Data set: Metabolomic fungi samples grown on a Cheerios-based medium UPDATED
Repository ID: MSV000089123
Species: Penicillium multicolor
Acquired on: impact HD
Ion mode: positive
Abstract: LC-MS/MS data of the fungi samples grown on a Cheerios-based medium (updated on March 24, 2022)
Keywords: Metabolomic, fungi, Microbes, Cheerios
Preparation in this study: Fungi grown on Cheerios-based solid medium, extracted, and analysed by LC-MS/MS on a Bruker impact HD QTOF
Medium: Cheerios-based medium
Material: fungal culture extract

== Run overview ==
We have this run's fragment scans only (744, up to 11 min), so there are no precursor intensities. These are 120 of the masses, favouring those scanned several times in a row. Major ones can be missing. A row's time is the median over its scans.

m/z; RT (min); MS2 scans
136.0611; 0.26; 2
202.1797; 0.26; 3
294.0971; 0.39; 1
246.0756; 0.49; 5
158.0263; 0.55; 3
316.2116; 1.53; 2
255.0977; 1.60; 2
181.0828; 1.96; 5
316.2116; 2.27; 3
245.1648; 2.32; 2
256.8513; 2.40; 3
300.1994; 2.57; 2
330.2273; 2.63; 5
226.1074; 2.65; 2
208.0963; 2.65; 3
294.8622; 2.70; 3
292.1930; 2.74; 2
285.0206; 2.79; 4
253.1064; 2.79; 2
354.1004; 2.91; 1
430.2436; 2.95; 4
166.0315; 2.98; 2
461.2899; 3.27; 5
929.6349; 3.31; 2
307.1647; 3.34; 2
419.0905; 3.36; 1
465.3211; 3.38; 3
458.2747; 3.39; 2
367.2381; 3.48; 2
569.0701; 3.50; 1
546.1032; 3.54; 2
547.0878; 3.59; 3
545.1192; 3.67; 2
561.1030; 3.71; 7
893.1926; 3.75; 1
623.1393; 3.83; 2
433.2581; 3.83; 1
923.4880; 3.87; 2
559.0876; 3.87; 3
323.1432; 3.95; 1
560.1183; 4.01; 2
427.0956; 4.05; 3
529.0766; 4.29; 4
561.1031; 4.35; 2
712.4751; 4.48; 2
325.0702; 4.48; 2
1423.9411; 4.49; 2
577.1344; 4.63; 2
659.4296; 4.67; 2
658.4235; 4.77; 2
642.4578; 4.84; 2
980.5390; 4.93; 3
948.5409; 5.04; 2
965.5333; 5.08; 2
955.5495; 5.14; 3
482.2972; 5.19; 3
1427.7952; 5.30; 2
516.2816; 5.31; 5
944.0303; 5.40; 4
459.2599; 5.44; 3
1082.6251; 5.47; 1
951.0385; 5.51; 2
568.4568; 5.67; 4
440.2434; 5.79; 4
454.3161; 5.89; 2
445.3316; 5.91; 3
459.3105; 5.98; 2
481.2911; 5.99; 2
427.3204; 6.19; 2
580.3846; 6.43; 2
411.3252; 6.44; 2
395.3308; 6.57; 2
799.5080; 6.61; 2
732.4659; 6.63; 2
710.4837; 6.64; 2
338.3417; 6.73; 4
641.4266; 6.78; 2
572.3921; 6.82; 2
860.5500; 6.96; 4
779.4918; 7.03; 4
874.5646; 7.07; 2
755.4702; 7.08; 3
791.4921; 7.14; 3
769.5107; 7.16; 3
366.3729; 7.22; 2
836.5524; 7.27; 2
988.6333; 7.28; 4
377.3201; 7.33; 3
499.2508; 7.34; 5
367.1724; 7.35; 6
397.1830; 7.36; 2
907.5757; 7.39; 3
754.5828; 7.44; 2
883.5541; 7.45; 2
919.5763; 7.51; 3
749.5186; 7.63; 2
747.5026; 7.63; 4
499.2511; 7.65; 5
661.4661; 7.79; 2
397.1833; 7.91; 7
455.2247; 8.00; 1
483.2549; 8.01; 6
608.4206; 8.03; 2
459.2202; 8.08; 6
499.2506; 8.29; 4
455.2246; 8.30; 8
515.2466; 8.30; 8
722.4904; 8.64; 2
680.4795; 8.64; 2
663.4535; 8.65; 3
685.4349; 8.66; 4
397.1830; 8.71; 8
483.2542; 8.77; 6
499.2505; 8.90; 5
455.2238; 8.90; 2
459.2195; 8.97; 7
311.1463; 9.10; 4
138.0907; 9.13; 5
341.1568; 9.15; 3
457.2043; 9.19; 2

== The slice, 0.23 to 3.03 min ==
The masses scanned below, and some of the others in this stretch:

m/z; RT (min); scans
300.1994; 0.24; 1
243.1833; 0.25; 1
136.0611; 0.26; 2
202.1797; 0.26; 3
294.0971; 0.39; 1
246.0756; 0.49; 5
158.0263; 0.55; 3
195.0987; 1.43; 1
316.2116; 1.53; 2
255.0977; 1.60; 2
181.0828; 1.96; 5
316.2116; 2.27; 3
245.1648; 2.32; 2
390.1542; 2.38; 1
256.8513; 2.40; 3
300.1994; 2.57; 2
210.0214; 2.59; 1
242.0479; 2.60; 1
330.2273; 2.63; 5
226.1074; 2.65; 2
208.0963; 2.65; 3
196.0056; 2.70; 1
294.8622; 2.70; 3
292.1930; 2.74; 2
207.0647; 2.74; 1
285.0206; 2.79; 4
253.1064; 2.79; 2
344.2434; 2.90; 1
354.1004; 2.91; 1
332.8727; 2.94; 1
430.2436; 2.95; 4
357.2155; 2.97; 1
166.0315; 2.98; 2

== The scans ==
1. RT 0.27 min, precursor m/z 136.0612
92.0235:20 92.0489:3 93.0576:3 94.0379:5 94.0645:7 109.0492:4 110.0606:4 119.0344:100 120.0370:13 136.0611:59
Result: Ion formula C5H6N5+; adduct and structure open. Class: Imidazopyrimidines. A better scan would help confirm this.
Peak assignments:
- 136.0611 = precursor
- 119.0344 = C5H3N4+ (NH3 lost)
- 92.0235 = C4H2N3+ (CH4N2 lost)

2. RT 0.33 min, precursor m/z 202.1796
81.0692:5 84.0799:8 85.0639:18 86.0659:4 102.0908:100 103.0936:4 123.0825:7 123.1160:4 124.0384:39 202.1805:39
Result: Tentatively 4-Hydroxy-1-(2-hydroxyethyl)-2,2,6,6-tetramethylpiperidine, CC1(C)CC(O)CC(C)(C)N1CCO (C11H23NO2, [M+H]+).
Chance of each structure for C11H23NO2 [M+H]+:
- 0.62 4-Hydroxy-1-(2-hydroxyethyl)-2,2,6,6-tetramethylpiperidine, CC1(C)CC(O)CC(C)(C)N1CCO
- 0.38 not listed
Peak assignments:
- 202.1805 = precursor
- 102.0908 = C5H12NO+ (C6H12O lost)
- 85.0639 = C5H9O+ (C6H15NO lost)
- 84.0799 = C5H10N+ (C6H14O2 lost)
- 81.0692 = C6H9+

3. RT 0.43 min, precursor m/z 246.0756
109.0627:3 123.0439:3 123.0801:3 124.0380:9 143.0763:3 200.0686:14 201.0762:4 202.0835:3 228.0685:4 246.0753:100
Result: Best ion formula, uncertain: C13H12NO4+.

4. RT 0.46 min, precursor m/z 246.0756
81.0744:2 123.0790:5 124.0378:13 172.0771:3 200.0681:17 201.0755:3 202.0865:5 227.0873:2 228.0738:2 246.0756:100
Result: Best ion formula, uncertain: C13H12NO4+.

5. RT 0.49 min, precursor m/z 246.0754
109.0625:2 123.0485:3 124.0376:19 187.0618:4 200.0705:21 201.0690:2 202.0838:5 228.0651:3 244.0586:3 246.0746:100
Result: C13H12NO4+; most likely C13H11NO4 as [M+H]+. No structure assigned.

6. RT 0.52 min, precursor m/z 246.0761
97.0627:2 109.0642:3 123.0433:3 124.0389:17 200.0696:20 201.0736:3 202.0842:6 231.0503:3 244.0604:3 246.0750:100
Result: C13H12NO4+; most likely C13H11NO4 as [M+H]+. No structure assigned. A better scan would help confirm this.
Chance of each structure for C13H11NO4 [M+H]+:
- 0.25 Spathullin A, O=C(O)c1ccc2n1Cc1c(ccc(O)c1O)C2
- 0.06 2-(2,5-dioxopyrrol-1-yl)-3-phenylpropanoic acid, O=C(O)C(Cc1ccccc1)N1C(=O)C=CC1=O
- 0.69 not listed
Peak assignments:
- 246.0750 = precursor
- 200.0696 = C12H10NO2+ (CH2O2 lost)
- 124.0389 = C6H6NO2+ (C7H6O2 lost)
- 109.0642 = C7H9O+ (C6H3NO3 lost)

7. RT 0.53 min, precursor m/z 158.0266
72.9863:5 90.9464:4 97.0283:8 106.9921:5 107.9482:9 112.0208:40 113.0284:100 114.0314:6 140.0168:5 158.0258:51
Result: [M+H]+ of C6H7NO2S, probably Cc1ncsc1CC(=O)O.
Chance of each structure for C6H7NO2S [M+H]+:
- 0.73 Cc1ncsc1CC(=O)O
- 0.27 not listed
Peak assignments:
- 158.0258 = precursor
- 140.0168 = C6H6NOS+ (H2O lost)
- 112.0208 = C5H6NS+ (CH2O2 lost)
- 97.0283 = C5H5O2+ (CH3NS lost)

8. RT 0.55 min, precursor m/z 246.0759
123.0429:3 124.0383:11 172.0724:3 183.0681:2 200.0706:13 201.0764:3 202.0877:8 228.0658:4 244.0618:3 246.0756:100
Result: Best ion formula, uncertain: C13H12NO4+. A better scan would help confirm this.
Peak assignments:
- 246.0756 = precursor
- 200.0706 = C12H10NO2+ (CH2O2 lost)
- 183.0681 = C12H9NO+•
- 124.0383 = C6H6NO2+ (C7H6O2 lost)

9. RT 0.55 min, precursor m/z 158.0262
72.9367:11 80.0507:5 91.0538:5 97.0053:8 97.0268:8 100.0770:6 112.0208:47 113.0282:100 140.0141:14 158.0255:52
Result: C6H8NO2S+; most likely C6H7NO2S as [M+H]+. No structure assigned. A better scan would help confirm this.
Peak assignments:
- 158.0255 = precursor
- 112.0208 = C5H6NS+ (CH2O2 lost)

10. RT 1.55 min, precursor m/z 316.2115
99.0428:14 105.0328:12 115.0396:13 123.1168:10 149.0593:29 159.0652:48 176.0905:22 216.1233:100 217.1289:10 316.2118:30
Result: C16H30NO5+; most likely C16H29NO5 as [M+H]+. No structure assigned.
Chance of each structure for C16H29NO5 [M+H]+:
- 0.62 COC(=O)CCC(=O)OCCN1C(C)(C)CC(O)CC1(C)C
- 0.06 C=C(CC(=O)OC)OOCCN1C(C)(C)CC(O)CC1(C)C
- 0.03 COC(=O)CCC(=O)OCCN1C(C)(C)CCC(O)C1(C)C
- 0.29 not listed
Peak assignments:
- 316.2118 = precursor
- 176.0905 = C7H14NO4+ (C9H16O lost)
- 159.0652 = C7H11O4+ (C9H19NO lost)
- 149.0593 = C9H9O2+
- 123.1168 = C9H15+ (C7H15NO5 lost)
- 105.0328 = C7H5O+
- 99.0428 = C5H7O2+

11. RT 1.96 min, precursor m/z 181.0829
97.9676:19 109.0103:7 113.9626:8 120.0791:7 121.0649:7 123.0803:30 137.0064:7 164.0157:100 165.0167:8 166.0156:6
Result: Not annotated.

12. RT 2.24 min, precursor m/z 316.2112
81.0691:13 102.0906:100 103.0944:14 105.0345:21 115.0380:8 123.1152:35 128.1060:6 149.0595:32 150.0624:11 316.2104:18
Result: C16H30NO5+; most likely C16H29NO5 as [M+H]+. No structure assigned. A better scan would help confirm this.
Chance of each structure for C16H29NO5 [M+H]+:
- 0.09 COC(=O)CCC(=O)OCCN1C(C)(C)CC(O)CC1(C)C
- 0.03 CC1(C)CC(OC(=O)CCCC(=O)O)CC(C)(C)N1CCO (in silico)
- 0.88 not listed
Peak assignments:
- 316.2104 = precursor
- 149.0595 = C9H9O2+
- 128.1060 = C7H14NO+ (C9H16O4 lost)
- 115.0380 = C5H7O3+
- 102.0906 = C5H12NO+
- 81.0691 = C6H9+

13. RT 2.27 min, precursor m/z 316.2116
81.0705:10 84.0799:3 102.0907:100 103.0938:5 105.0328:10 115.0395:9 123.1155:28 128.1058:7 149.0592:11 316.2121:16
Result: C16H30NO5+; most likely C16H29NO5 as [M+H]+. No structure assigned. A better scan would help confirm this.
Chance of each structure for C16H29NO5 [M+H]+:
- 0.17 COC(=O)CCC(=O)OCCN1C(C)(C)CC(O)CC1(C)C
- 0.04 COC(=O)CCC(=O)OC1CC(C)(C)N(CCO)C(C)(C)C1 (in silico)
- 0.79 not listed
Peak assignments:
- 316.2121 = precursor
- 149.0592 = C9H9O2+
- 128.1058 = C7H14NO+ (C9H16O4 lost)
- 123.1155 = C9H15+ (C7H15NO5 lost)
- 105.0328 = C7H5O+
- 102.0907 = C5H12NO+
- 81.0705 = C6H9+

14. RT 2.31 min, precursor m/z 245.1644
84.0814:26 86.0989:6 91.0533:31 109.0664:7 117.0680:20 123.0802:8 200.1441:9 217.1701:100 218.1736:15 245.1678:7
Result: Losses from the precursor: CO to 217.1701. By mass alone: 91.0533 C7H7+.

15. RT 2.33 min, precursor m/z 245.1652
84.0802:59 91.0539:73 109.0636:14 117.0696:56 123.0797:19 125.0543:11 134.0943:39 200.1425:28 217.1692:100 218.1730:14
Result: C15H21N2O+; most likely C15H20N2O as [M+H]+. No structure assigned. Class: Carboxylic acids and derivatives.
Chance of each structure for C15H20N2O [M+H]+:
- 0.35 Verruculotoxin, OC1=NC(Cc2ccccc2)CN2CCCCC12
- 0.65 not listed
Peak assignments:
- 217.1692 = C14H21N2+ (CO lost)
- 200.1425 = C14H18N+ (CH3NO lost)
- 117.0696 = C9H9+ (C6H12N2O lost)
- 109.0636 = C7H9O+ (C8H12N2 lost)
- 91.0539 = C7H7+ (C8H14N2O lost)
- 84.0802 = C5H10N+ (C10H11NO lost)

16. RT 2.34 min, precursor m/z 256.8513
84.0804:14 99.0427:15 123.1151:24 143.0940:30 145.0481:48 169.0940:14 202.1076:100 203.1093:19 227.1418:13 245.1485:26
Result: No confident match or formula.

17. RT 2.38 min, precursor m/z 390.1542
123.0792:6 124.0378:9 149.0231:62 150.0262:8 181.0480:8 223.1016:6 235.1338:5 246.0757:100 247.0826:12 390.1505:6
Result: Best ion formula, uncertain: C20H24NO7+.
Chance of each structure for C20H25NO8 [M+H-H2O]+:
- 0.11 CC1(C)OC2OC(C(=O)Nc3ccc4c(c3)OCCO4)C3OC(C)(C)OC3C2O1
- 0.89 not listed
Peak assignments:
- 390.1505 = precursor
- 247.0826 = C13H13NO4+•
- 246.0757 = C13H12NO4+ (C7H12O3 lost)
- 181.0480 = C9H9O4+
- 149.0231 = C8H5O3+
- 124.0378 = C6H6NO2+

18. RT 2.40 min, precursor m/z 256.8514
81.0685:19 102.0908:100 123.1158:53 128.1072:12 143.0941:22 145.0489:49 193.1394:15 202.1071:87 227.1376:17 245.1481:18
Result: No annotation.

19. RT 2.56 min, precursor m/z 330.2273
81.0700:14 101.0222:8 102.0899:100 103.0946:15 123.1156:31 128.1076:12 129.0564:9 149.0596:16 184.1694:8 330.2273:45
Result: Ion formula C17H32NO5+; adduct and structure open.

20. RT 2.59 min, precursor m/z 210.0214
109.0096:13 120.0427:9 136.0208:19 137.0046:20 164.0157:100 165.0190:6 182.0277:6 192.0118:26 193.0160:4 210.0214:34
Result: C9H8NO3S+; most likely C9H7NO3S as [M+H]+. No structure assigned.
Chance of each structure for C9H7NO3S [M+H]+:
- 0.17 2-(2-oxo-1,3-benzothiazol-3-yl)acetic acid, O=C(O)Cn1c(=O)sc2ccccc21
- 0.09 2-(2-thiophen-2-yl-1,3-oxazol-4-yl)acetic acid, O=C(O)Cc1coc(-c2cccs2)n1
- 0.74 not listed
Peak assignments:
- 210.0214 = precursor
- 164.0157 = C8H6NOS+ (CH2O2 lost)
- 137.0046 = C7H5OS+ (C2H3NO2 lost)
- 136.0208 = C7H6NS+ (C2H2O3 lost)
- 109.0096 = C6H5S+ (C3H3NO3 lost)

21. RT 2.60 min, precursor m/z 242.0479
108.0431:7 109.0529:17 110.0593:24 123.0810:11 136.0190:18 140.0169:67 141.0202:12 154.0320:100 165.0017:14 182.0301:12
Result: C10H12NO4S+; most likely C10H11NO4S as [M+H]+. No structure assigned.
Chance of each structure for C10H11NO4S [M+H]+:
- 0.43 2-(5-acetamido-2-hydroxyphenyl)sulfanylacetic acid, CC(=O)Nc1ccc(O)c(SCC(=O)O)c1
- 0.05 CC(=O)Nc1cc(SCC(=O)O)ccc1O (in silico)
- 0.52 not listed
Peak assignments:
- 154.0320 = C7H8NOS+ (C3H4O3 lost)
- 140.0169 = C6H6NOS+ (C4H6O3 lost)
- 110.0593 = C6H8NO+ (C4H4O3S lost)
- 108.0431 = C6H6NO+ (C4H6O3S lost)

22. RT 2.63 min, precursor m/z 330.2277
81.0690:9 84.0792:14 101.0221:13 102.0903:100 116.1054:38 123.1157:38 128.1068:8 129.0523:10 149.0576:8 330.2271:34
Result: C17H32NO5+; most likely C17H31NO5 as [M+H]+. No structure assigned. Class: Fatty Acyls. A better scan would help confirm this.
Chance of each structure for C17H31NO5 [M+H]+:
- 0.16 CCOC(=O)CCC(=O)OC1CC(C)(C)N(CCO)C(C)(C)C1 (in silico)
- 0.03 CCOC(=O)CCC(=O)OC(C)N1C(C)(C)CC(O)CC1(C)C
- 0.81 not listed
Peak assignments:
- 330.2271 = precursor
- 128.1068 = C7H14NO+
- 123.1157 = C9H15+
- 102.0903 = C5H12NO+
- 101.0221 = C4H5O3+
- 81.0690 = C6H9+

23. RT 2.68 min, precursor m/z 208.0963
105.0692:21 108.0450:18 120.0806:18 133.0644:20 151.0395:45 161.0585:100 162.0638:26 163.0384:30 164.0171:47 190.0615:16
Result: C11H14NO3+; most likely C11H13NO3 as [M+H]+. No structure assigned.
Peak assignments:
- 190.0615 = C11H10O3+•
- 163.0384 = C9H7O3+ (C2H7N lost)
- 161.0585 = C10H9O2+ (CH5NO lost)
- 133.0644 = C9H9O+ (C2H5NO2 lost)
- 120.0806 = C8H10N+ (C3H4O3 lost)
- 105.0692 = C8H9+ (C3H5NO3 lost)

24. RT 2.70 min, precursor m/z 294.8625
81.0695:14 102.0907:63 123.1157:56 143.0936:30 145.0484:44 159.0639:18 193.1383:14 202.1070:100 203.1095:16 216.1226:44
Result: By mass alone: 81.0695 C6H9+.

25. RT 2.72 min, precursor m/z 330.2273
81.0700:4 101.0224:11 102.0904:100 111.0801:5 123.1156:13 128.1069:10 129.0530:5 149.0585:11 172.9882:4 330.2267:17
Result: C17H32NO5+; most likely C17H31NO5 as [M+H]+. No structure assigned.
Chance of each structure for C17H31NO5 [M+H]+:
- 0.19 CCOC(=O)CCC(=O)OC1CC(C)(C)N(CCO)C(C)(C)C1 (in silico)
- 0.81 not listed
Peak assignments:
- 330.2267 = precursor
- 149.0585 = C9H9O2+
- 128.1069 = C7H14NO+
- 123.1156 = C9H15+
- 111.0801 = C7H11O+
- 102.0904 = C5H12NO+
- 101.0224 = C4H5O3+

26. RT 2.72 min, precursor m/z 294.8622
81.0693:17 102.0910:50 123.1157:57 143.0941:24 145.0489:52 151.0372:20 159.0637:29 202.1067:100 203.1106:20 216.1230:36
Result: By mass alone: 81.0693 C6H9+.

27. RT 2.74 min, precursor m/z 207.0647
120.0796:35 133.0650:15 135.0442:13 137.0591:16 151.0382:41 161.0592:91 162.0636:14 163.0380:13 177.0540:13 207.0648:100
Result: [M+H]+ of 7-hydroxy-3-(hydroxymethyl)-5-methylisochromen-1-one (C11H10O4); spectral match. Cc1cc(O)cc2c(=O)oc(CO)cc12.
Peak assignments:
- 207.0648 = precursor
- 177.0540 = C10H9O3+ (CH2O lost)
- 163.0380 = C9H7O3+ (C2H4O lost)
- 161.0592 = C10H9O2+ (CH2O2 lost)
- 151.0382 = C8H7O3+ (C3H4O lost)
- 137.0591 = C8H9O2+ (C3H2O2 lost)
- 135.0442 = C8H7O2+ (C3H4O2 lost)
- 133.0650 = C9H9O+ (C2H2O3 lost)

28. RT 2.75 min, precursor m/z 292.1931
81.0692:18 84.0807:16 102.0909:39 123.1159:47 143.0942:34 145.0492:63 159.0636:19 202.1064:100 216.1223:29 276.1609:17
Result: By mass alone: 102.0909 C5H12NO+, 84.0807 C5H10N+, 81.0692 C6H9+.

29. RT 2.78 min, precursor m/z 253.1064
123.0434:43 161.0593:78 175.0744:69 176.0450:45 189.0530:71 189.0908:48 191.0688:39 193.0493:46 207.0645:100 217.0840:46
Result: C13H17O5+; most likely C13H16O5 as [M+H]+. No structure assigned.
Peak assignments:
- 207.0645 = C11H11O4+ (C2H6O lost)
- 193.0493 = C10H9O4+ (C3H8O lost)
- 191.0688 = C11H11O3+ (C2H6O2 lost)
- 189.0908 = C12H13O2+ (CH2O2 + H2O lost)
- 189.0530 = C11H9O3+
- 175.0744 = C11H11O2+ (C2H6O3 lost)
- 161.0593 = C10H9O2+ (C3H8O3 lost)

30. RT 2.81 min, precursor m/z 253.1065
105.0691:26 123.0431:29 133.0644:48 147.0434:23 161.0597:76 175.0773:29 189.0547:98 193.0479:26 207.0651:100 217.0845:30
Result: C13H17O5+; most likely C13H16O5 as [M+H]+. No structure assigned.
Peak assignments:
- 217.0845 = C13H13O3+ (2 H2O lost)
- 207.0651 = C11H11O4+ (C2H6O lost)
- 193.0479 = C10H9O4+ (C3H8O lost)
- 189.0547 = C11H9O3+
- 161.0597 = C10H9O2+ (C3H8O3 lost)
- 147.0434 = C9H7O2+ (C4H10O3 lost)
- 133.0644 = C9H9O+ (C4H8O4 lost)
- 105.0691 = C8H9+ (C5H8O5 lost)

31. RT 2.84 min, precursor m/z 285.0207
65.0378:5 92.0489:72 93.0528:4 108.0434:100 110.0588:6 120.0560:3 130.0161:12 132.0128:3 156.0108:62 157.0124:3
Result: Level 2: Sulfachloropyridazine | C10H9ClN4O2S | [M+H]+ | Nc1ccc(S(=O)(=O)Nc2ccc(Cl)nn2)cc1.
Peak assignments:
- 156.0108 = C6H6NO2S+ (C4H4ClN3 lost)
- 130.0161 = C4H5ClN3+ (C6H5NO2S lost)
- 120.0560 = C6H6N3+ (C4H4ClNO2S lost)
- 110.0588 = C6H8NO+ (C4H2ClN3OS lost)
- 108.0434 = C6H6NO+ (C4H4ClN3OS lost)
- 92.0489 = C6H6N+ (C4H4ClN3O2S lost)
- 65.0378 = C5H5+

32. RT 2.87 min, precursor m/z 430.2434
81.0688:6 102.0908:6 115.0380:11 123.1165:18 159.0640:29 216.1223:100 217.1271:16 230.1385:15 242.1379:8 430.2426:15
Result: [M+H]+ of C21H35NO8, probably COC(=O)CCC(=O)OCCN1C(C)(C)CC(OC(=O)CCC(=O)OC)CC1(C)C.
Chance of each structure for C21H35NO8 [M+H]+:
- 0.77 COC(=O)CCC(=O)OCCN1C(C)(C)CC(OC(=O)CCC(=O)OC)CC1(C)C
- 0.23 not listed
Peak assignments:
- 430.2426 = precursor
- 242.1379 = C12H20NO4+ (C9H16O4 lost)
- 230.1385 = C11H20NO4+
- 216.1223 = C10H18NO4+
- 159.0640 = C7H11O4+
- 123.1165 = C9H15+
- 115.0380 = C5H7O3+
- 102.0908 = C5H12NO+
- 81.0688 = C6H9+

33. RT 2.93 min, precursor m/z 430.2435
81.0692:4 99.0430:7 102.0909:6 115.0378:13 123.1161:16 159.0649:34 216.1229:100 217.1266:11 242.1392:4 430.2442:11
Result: [M+H]+ of C21H35NO8, probably COC(=O)CCC(=O)OCCN1C(C)(C)CC(OC(=O)CCC(=O)OC)CC1(C)C.
Chance of each structure for C21H35NO8 [M+H]+:
- 0.78 COC(=O)CCC(=O)OCCN1C(C)(C)CC(OC(=O)CCC(=O)OC)CC1(C)C
- 0.22 not listed
Peak assignments:
- 430.2442 = precursor
- 216.1229 = C10H18NO4+
- 159.0649 = C7H11O4+
- 123.1161 = C9H15+
- 115.0378 = C5H7O3+
- 102.0909 = C5H12NO+
- 99.0430 = C5H7O2+

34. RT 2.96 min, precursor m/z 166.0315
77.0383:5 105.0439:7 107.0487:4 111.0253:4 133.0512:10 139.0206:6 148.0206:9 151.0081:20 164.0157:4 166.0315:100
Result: Ion formula C8H8NOS+; adduct and structure open.
Peak assignments:
- 166.0315 = precursor
- 151.0081 = C7H5NOS+•
- 148.0206 = C8H6NS+ (H2O lost)
- 139.0206 = C7H7OS+ (HCN lost)
- 133.0512 = C8H7NO+•
- 111.0253 = C6H7S+ (C2HNO lost)
- 107.0487 = C7H7O+ (CHNS lost)
- 77.0383 = C6H5+ (C2H3NOS lost)

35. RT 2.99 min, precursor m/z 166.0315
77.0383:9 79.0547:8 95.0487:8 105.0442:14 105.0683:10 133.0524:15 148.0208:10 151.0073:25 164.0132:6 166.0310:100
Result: Losses from the precursor: H2O to 148.0208. By mass alone: 105.0442 C6H5N2+, 77.0383 C6H5+.

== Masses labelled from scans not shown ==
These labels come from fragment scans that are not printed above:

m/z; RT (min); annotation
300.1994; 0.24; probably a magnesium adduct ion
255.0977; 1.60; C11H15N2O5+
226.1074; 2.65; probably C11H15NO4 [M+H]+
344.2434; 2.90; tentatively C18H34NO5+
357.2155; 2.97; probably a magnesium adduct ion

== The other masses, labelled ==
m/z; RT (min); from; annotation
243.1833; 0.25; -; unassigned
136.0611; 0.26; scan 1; probably C5H6N5+
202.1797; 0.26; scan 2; tentatively 4-Hydroxy-1-(2-hydroxyethyl)-2,2,6,6-tetramethylpiperidine, C11H23NO2 [M+H]+, usually a lab contaminant
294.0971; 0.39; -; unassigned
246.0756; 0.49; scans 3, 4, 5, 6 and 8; probably C13H11NO4 [M+H]+
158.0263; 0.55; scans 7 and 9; likely Cc1ncsc1CC(=O)O, C6H7NO2S [M+H]+
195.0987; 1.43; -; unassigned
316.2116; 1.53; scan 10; probably C16H29NO5 [M+H]+
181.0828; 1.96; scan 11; unassigned
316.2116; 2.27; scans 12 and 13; probably C16H29NO5 [M+H]+
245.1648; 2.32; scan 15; probably C15H20N2O [M+H]+
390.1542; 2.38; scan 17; tentatively C20H24NO7+
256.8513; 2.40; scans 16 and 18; unassigned
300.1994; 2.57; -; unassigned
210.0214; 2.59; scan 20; probably C9H7NO3S [M+H]+
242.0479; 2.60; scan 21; probably C10H11NO4S [M+H]+
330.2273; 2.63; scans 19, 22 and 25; probably C17H31NO5 [M+H]+
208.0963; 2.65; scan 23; probably C11H13NO3 [M+H]+
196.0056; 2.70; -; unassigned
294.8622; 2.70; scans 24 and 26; unassigned
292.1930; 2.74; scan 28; unassigned
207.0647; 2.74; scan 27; putatively 7-hydroxy-3-(hydroxymethyl)-5-methylisochromen-1-one, C11H10O4 [M+H]+
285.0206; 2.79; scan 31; putatively Sulfachloropyridazine, C10H9ClN4O2S [M+H]+, often an added standard
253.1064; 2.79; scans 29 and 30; probably C13H16O5 [M+H]+
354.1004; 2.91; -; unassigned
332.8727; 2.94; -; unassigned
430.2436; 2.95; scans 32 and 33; likely COC(=O)CCC(=O)OCCN1C(C)(C)CC(OC(=O)CCC(=O)OC)CC1(C)C, C21H35NO8 [M+H]+, usually a lab contaminant
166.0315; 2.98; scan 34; C8H8NOS+